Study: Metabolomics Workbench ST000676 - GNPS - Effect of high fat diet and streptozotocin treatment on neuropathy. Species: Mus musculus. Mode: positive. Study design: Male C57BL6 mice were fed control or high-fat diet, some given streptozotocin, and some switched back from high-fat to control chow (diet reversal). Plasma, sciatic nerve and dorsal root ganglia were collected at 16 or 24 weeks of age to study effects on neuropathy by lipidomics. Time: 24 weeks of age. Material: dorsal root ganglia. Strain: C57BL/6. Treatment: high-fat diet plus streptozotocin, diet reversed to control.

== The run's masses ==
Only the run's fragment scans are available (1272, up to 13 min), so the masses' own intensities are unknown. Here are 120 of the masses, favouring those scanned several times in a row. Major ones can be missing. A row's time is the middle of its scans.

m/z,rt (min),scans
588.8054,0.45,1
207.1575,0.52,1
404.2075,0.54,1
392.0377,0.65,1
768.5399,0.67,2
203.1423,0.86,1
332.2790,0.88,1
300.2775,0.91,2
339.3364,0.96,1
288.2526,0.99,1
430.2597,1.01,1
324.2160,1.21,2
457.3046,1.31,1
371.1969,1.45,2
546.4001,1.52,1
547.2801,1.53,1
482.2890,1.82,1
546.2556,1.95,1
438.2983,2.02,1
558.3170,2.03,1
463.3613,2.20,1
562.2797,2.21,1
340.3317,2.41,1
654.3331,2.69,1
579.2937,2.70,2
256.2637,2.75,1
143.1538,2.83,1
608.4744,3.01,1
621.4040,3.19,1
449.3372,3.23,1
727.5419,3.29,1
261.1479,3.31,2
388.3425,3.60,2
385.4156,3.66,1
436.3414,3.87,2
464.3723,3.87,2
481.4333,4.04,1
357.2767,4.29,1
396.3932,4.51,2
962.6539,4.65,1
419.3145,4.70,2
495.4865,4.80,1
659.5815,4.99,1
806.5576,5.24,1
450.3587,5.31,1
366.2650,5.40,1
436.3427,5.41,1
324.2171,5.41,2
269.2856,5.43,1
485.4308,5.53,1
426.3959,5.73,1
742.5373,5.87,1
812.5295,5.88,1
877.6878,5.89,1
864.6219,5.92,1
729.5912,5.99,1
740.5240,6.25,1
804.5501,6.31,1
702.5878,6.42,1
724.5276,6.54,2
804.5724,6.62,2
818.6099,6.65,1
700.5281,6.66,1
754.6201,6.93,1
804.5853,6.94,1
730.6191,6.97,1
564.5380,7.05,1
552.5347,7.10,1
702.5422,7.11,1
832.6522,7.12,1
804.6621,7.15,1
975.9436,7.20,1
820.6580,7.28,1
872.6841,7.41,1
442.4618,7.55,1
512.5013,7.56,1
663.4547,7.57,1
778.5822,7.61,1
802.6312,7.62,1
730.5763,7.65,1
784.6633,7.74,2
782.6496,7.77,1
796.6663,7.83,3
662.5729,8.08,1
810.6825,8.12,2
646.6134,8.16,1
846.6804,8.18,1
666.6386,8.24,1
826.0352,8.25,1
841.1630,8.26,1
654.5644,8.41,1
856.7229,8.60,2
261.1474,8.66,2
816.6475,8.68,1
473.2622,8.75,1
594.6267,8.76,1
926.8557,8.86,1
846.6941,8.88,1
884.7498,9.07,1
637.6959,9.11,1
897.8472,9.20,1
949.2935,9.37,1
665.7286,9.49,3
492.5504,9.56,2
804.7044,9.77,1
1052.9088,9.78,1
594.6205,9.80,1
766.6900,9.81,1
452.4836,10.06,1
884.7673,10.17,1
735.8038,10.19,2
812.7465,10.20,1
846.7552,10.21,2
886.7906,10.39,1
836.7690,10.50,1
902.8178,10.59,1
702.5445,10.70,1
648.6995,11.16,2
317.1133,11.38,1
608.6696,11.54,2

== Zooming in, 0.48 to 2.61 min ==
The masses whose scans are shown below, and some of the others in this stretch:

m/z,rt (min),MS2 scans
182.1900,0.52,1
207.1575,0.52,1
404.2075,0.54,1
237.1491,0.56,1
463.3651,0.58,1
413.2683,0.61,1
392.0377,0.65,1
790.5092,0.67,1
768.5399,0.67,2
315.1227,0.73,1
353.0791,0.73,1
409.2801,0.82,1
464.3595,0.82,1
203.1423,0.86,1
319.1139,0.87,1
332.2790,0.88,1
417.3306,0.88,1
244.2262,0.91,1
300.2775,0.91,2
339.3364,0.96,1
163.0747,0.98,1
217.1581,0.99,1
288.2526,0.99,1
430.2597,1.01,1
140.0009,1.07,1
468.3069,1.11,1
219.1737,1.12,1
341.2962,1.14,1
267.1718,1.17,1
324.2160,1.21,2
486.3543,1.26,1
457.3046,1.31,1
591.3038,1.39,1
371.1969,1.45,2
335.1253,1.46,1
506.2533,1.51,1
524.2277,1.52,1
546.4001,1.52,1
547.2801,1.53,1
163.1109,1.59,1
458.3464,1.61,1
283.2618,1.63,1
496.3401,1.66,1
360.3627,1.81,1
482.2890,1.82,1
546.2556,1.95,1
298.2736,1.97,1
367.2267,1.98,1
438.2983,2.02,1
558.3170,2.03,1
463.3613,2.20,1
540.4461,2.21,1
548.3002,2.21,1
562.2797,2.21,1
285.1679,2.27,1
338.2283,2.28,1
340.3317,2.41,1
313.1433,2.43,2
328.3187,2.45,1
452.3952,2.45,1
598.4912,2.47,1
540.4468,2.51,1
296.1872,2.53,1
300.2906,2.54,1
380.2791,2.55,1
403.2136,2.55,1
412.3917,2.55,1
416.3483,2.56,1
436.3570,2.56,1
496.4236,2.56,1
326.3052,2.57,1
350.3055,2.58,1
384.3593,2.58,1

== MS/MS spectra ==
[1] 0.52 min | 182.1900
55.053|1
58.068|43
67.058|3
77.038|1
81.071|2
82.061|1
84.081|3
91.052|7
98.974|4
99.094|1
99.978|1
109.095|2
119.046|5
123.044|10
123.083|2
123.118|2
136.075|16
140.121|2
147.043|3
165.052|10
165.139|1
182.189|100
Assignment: Ion formula probably C12H24N+.

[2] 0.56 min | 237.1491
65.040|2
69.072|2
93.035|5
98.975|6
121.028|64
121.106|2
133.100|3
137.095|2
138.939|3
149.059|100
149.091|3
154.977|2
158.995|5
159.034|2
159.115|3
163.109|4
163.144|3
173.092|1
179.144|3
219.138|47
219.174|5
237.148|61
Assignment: Likely formula C14H20O3 ([M+H]+, ion C14H21O3+). Estimated probability 0.78.
Peak formulas, by exact mass: 237.148 C14H21O3+ precursor | 219.138 C14H19O2+ | 149.059 C9H9O2+ | 121.028 C7H5O2+

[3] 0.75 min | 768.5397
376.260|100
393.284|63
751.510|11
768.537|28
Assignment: Likely formula C21H33N3O3 ([2M+NH4]+, ion C42H70N7O6+). This ion alone may not settle the call. Estimated probability 0.71.
Peak formulas, by exact mass: 768.537 C42H70N7O6+ precursor | 751.510 C42H67N6O6+ | 376.260 C21H34N3O3+

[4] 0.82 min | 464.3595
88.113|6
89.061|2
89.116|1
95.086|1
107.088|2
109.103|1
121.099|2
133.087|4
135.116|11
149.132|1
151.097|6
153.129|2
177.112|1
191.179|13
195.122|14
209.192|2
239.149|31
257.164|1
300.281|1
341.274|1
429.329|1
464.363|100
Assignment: Formula candidates: C24H50NO7+, score 0.77. Under C24H50NO7+: assigned ions: 239.149 C10H23O6+, 195.122 C8H19O5+, 191.179 C14H23+, 151.097 C6H15O4+, 149.132 C11H17+, 135.116 C10H15+.

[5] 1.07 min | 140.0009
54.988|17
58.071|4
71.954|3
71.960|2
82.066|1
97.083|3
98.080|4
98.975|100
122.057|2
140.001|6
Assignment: Likely inorganic or metal-containing ion. Estimated probability 0.80.

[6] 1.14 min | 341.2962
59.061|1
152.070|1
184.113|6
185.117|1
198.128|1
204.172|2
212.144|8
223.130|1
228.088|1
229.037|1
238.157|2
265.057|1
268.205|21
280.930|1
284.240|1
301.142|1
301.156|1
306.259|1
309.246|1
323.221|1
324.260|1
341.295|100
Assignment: Formula candidates: C23H37N2+, score 0.25.

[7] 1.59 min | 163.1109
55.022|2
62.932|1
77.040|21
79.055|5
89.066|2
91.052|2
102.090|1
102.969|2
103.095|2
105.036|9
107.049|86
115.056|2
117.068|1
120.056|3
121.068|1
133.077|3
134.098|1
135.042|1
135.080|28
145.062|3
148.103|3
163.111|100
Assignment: Ion formula C11H15O+; adduct and structure open. This scan alone may not settle the call. Estimated probability 0.91.
Peak formulas, by exact mass: 163.111 C11H15O+ precursor | 135.080 C9H11O+ | 107.049 C7H7O+
Structure candidates for C11H16O2 [M+H-H2O]+, most likely first: 1-(4-ethoxyphenyl)propan-1-ol, CCOc1ccc(C(O)CC)cc1: 0.15 | other: 0.85

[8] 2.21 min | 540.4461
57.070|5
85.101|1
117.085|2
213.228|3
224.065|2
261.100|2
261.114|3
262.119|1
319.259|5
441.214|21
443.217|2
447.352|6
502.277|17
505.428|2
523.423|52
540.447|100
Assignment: Ion formula probably C28H62NO8+. This scan alone may not settle the call. Estimated probability 0.71.
Peak formulas, by exact mass: 540.447 C28H62NO8+ precursor | 523.423 C28H59O8+ | 57.070 C4H9+
Structure candidates for C28H58O8 [M+NH4]+, most likely first: CCCCCCCCCCCCCCOCCOCCOCCOCCOCCOCCOCCO: 0.17 | CCCCCCCCCCCCC(C)OCCOCCOCCOCCOCCOCCOCCO (in silico): 0.04 | other: 0.79

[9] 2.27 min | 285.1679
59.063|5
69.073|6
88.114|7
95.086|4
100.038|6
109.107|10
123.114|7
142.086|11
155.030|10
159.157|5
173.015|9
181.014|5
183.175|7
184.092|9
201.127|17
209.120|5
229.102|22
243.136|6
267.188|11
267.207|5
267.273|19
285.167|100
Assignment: Neutral losses: C6H10O5 to 123.114. Small ions: 95.086 C7H11+.

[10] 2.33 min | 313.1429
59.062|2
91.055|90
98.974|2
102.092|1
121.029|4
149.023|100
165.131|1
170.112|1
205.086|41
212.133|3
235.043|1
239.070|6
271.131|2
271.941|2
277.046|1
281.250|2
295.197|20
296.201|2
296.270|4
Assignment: Formula candidates: C19H21O4+, score 0.93. If right, neutral C19H20O4, [M+H]+. Under C19H21O4+: fragment formulas: 239.070 C15H11O3+, 205.086 C12H13O3+, 149.023 C8H5O3+, 91.055 C7H7+.

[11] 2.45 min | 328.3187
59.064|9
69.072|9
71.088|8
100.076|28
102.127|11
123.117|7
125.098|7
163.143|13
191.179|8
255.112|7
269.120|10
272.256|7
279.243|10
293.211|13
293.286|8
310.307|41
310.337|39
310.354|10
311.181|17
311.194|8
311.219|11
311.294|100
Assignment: Neutral losses: H2O to 310.307. Small ions: 123.117 C9H15+, 102.127 C6H16N+.

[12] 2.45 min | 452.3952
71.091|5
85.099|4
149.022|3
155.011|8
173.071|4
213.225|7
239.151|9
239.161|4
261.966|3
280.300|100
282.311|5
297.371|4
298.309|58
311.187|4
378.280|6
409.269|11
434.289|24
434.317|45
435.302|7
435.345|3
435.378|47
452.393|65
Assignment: Ion formula probably C24H54NO6+. This scan alone may not settle the call.

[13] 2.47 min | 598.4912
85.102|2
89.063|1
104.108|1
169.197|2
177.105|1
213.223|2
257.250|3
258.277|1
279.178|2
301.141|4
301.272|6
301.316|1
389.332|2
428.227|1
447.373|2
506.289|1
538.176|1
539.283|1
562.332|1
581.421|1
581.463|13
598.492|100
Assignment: Neutral losses: NH3 to 581.463. Small ions: 85.102 C6H13+.

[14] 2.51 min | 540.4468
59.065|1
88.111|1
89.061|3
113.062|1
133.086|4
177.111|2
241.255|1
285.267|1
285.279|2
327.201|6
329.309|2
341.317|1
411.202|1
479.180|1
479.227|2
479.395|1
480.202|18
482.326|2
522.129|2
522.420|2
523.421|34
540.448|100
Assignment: Likely formula C28H58O8 ([M+NH4]+, ion C28H62NO8+). This scan alone may not settle the call. Estimated probability 0.81.
Peak formulas, by exact mass: 540.448 C28H62NO8+ precursor | 523.421 C28H59O8+ | 327.201 C14H31O8+ | 285.279 C18H37O2+
Structure candidates for C28H58O8 [M+NH4]+, most likely first: CCCCCCCCCCCCCCOCCOCCOCCOCCOCCOCCOCCO: 0.21 | CCCCCCCCCCCCC(C)OCCOCCOCCOCCOCCOCCOCCO (in silico): 0.05 | other: 0.74

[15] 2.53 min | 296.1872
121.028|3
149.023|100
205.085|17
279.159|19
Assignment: [M+NH4]+ of C16H22O4; a weak lead is Dibutyl phthalate, CCCCOC(=O)c1ccccc1C(=O)OCCCC or something close to it. Estimated probability 0.53. Class: Benzene and substituted derivatives.
Peak formulas, by exact mass: 279.159 C16H23O4+ | 149.023 C8H5O3+

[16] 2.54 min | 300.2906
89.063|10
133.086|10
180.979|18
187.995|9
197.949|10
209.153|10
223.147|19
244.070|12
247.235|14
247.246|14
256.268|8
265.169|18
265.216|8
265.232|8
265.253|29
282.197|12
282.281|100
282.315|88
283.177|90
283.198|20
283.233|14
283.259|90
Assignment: Neutral losses: H2O to 282.281, H2O + NH3 to 265.253.

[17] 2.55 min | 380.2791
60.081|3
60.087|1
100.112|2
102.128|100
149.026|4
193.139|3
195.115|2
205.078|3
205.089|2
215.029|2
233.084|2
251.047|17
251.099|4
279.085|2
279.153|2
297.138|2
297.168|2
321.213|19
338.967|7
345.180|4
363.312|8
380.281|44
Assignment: Small ions: 102.128 C6H16N+. Formula candidates: C22H38NO4+, score 0.17.

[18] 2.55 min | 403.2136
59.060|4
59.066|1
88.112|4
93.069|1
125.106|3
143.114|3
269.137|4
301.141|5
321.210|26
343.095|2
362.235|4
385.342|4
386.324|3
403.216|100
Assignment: Small ions: 88.112 C5H14N+, 59.060 C2H7N2+.

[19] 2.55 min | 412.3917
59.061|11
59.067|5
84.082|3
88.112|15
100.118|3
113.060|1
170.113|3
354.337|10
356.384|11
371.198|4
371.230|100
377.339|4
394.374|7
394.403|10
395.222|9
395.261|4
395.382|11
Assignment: Small ions: 88.112 C5H14N+, 59.061 C2H7N2+.

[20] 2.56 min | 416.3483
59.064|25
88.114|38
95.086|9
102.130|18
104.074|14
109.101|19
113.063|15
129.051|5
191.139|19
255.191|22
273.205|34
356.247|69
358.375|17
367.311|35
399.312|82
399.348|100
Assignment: Small ions: 109.101 C8H13+, 95.086 C7H11+.

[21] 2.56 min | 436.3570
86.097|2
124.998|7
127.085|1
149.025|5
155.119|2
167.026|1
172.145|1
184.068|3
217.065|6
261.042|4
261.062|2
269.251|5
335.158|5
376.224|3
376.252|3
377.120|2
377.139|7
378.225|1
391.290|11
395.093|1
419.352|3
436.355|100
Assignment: Small ions: 86.097 C5H12N+. Often a marker: 86.097 (leucine or isoleucine immonium); isomers are possible.

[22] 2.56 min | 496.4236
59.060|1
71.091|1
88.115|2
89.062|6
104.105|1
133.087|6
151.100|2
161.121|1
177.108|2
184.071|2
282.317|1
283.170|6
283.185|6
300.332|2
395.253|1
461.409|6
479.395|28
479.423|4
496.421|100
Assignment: Ion formula C26H58NO7+; adduct and structure open. This scan alone may not settle the call. Estimated probability 0.91.
Peak formulas, by exact mass: 496.421 C26H58NO7+ precursor | 479.395 C26H55O7+

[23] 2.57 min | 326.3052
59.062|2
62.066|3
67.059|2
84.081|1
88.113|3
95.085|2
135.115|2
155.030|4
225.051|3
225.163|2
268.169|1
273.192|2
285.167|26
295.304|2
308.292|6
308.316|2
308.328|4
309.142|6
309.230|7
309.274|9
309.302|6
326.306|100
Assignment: Ion formula C20H40NO2+; adduct and structure open.

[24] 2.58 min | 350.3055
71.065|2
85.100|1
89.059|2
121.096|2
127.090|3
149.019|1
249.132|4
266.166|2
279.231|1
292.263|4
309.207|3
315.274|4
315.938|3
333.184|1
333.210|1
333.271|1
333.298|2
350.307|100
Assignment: Ion formula C22H40NO2+; adduct and structure open.

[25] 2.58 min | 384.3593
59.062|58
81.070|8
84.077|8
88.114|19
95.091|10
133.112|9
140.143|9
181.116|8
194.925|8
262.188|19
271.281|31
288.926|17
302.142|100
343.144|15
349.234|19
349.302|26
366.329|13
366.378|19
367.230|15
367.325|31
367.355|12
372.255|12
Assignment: Small ions: 140.143 C9H18N+, 81.070 C6H9+.

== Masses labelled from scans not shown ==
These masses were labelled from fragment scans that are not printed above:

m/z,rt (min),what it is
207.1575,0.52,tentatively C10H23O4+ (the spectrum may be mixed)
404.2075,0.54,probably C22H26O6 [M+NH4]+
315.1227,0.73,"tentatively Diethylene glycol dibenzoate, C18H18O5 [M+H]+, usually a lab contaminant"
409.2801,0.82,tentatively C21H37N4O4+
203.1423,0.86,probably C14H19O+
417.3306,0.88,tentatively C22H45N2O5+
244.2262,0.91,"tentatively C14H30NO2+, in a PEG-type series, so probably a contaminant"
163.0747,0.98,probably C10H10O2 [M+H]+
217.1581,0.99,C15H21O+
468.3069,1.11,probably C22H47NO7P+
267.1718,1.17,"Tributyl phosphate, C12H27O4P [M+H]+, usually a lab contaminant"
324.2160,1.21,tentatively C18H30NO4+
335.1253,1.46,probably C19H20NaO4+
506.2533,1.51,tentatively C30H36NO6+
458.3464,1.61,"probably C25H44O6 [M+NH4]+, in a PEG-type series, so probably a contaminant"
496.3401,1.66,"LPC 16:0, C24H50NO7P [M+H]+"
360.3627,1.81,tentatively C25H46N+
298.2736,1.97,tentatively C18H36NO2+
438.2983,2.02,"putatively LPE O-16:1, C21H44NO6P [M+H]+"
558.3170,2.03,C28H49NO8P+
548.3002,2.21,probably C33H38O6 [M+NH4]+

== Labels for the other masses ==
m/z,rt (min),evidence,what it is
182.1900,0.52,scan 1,tentatively C12H24N+
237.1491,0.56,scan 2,probably C14H20O3 [M+H]+
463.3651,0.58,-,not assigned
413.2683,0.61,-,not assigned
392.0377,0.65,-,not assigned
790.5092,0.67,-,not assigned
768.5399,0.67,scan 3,probably C21H33N3O3 [2M+NH4]+
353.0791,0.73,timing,"probably [M+K]+ of the molecule that gives 315.1227 (tentatively Diethylene glycol dibenzoate), usually a lab contaminant"
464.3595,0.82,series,"likely an ethoxylated polymer, one of a series 44.026 Da apart in neutral mass"
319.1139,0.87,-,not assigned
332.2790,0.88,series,"likely an ethoxylated polymer, one of a series 44.026 Da apart in neutral mass"
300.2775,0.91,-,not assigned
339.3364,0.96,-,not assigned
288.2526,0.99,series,"likely an ethoxylated polymer, one of a series 44.026 Da apart in neutral mass"
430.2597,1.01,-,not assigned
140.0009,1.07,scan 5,probably an inorganic or metal-containing ion
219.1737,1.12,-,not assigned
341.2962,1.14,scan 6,not assigned
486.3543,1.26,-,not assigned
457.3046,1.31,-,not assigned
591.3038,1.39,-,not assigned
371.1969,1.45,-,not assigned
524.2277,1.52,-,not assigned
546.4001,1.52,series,"likely an ethoxylated polymer, one of a series 44.026 Da apart in neutral mass"
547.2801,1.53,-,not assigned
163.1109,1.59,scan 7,probably C11H15O+
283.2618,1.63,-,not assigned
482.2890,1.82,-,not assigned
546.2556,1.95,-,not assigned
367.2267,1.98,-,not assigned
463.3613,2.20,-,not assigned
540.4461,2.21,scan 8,tentatively C28H62NO8+
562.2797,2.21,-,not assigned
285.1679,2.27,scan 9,not assigned
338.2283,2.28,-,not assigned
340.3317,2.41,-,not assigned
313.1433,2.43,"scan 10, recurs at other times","not assigned (perhaps background, or a peak's tail)"
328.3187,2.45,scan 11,not assigned
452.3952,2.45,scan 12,tentatively C24H54NO6+
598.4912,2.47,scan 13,not assigned
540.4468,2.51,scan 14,probably C28H58O8 [M+NH4]+
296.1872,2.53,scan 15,"tentatively Dibutyl phthalate or an isomer, C16H22O4 [M+NH4]+, usually a lab contaminant"
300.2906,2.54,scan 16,not assigned
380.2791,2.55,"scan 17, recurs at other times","not assigned (perhaps background, or a peak's tail)"
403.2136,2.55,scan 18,not assigned
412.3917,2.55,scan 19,not assigned
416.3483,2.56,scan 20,not assigned
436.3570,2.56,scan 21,not assigned
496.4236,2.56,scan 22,probably C26H58NO7+
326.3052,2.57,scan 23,probably C20H40NO2+
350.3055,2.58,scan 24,probably C22H40NO2+
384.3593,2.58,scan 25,not assigned

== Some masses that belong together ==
- At 0.73 min, 2 masses probably come from one molecule, tentatively Diethylene glycol dibenzoate (C18H18O5), usually a lab contaminant: 315.1227 [M+H]+ and 353.0791 [M+K]+.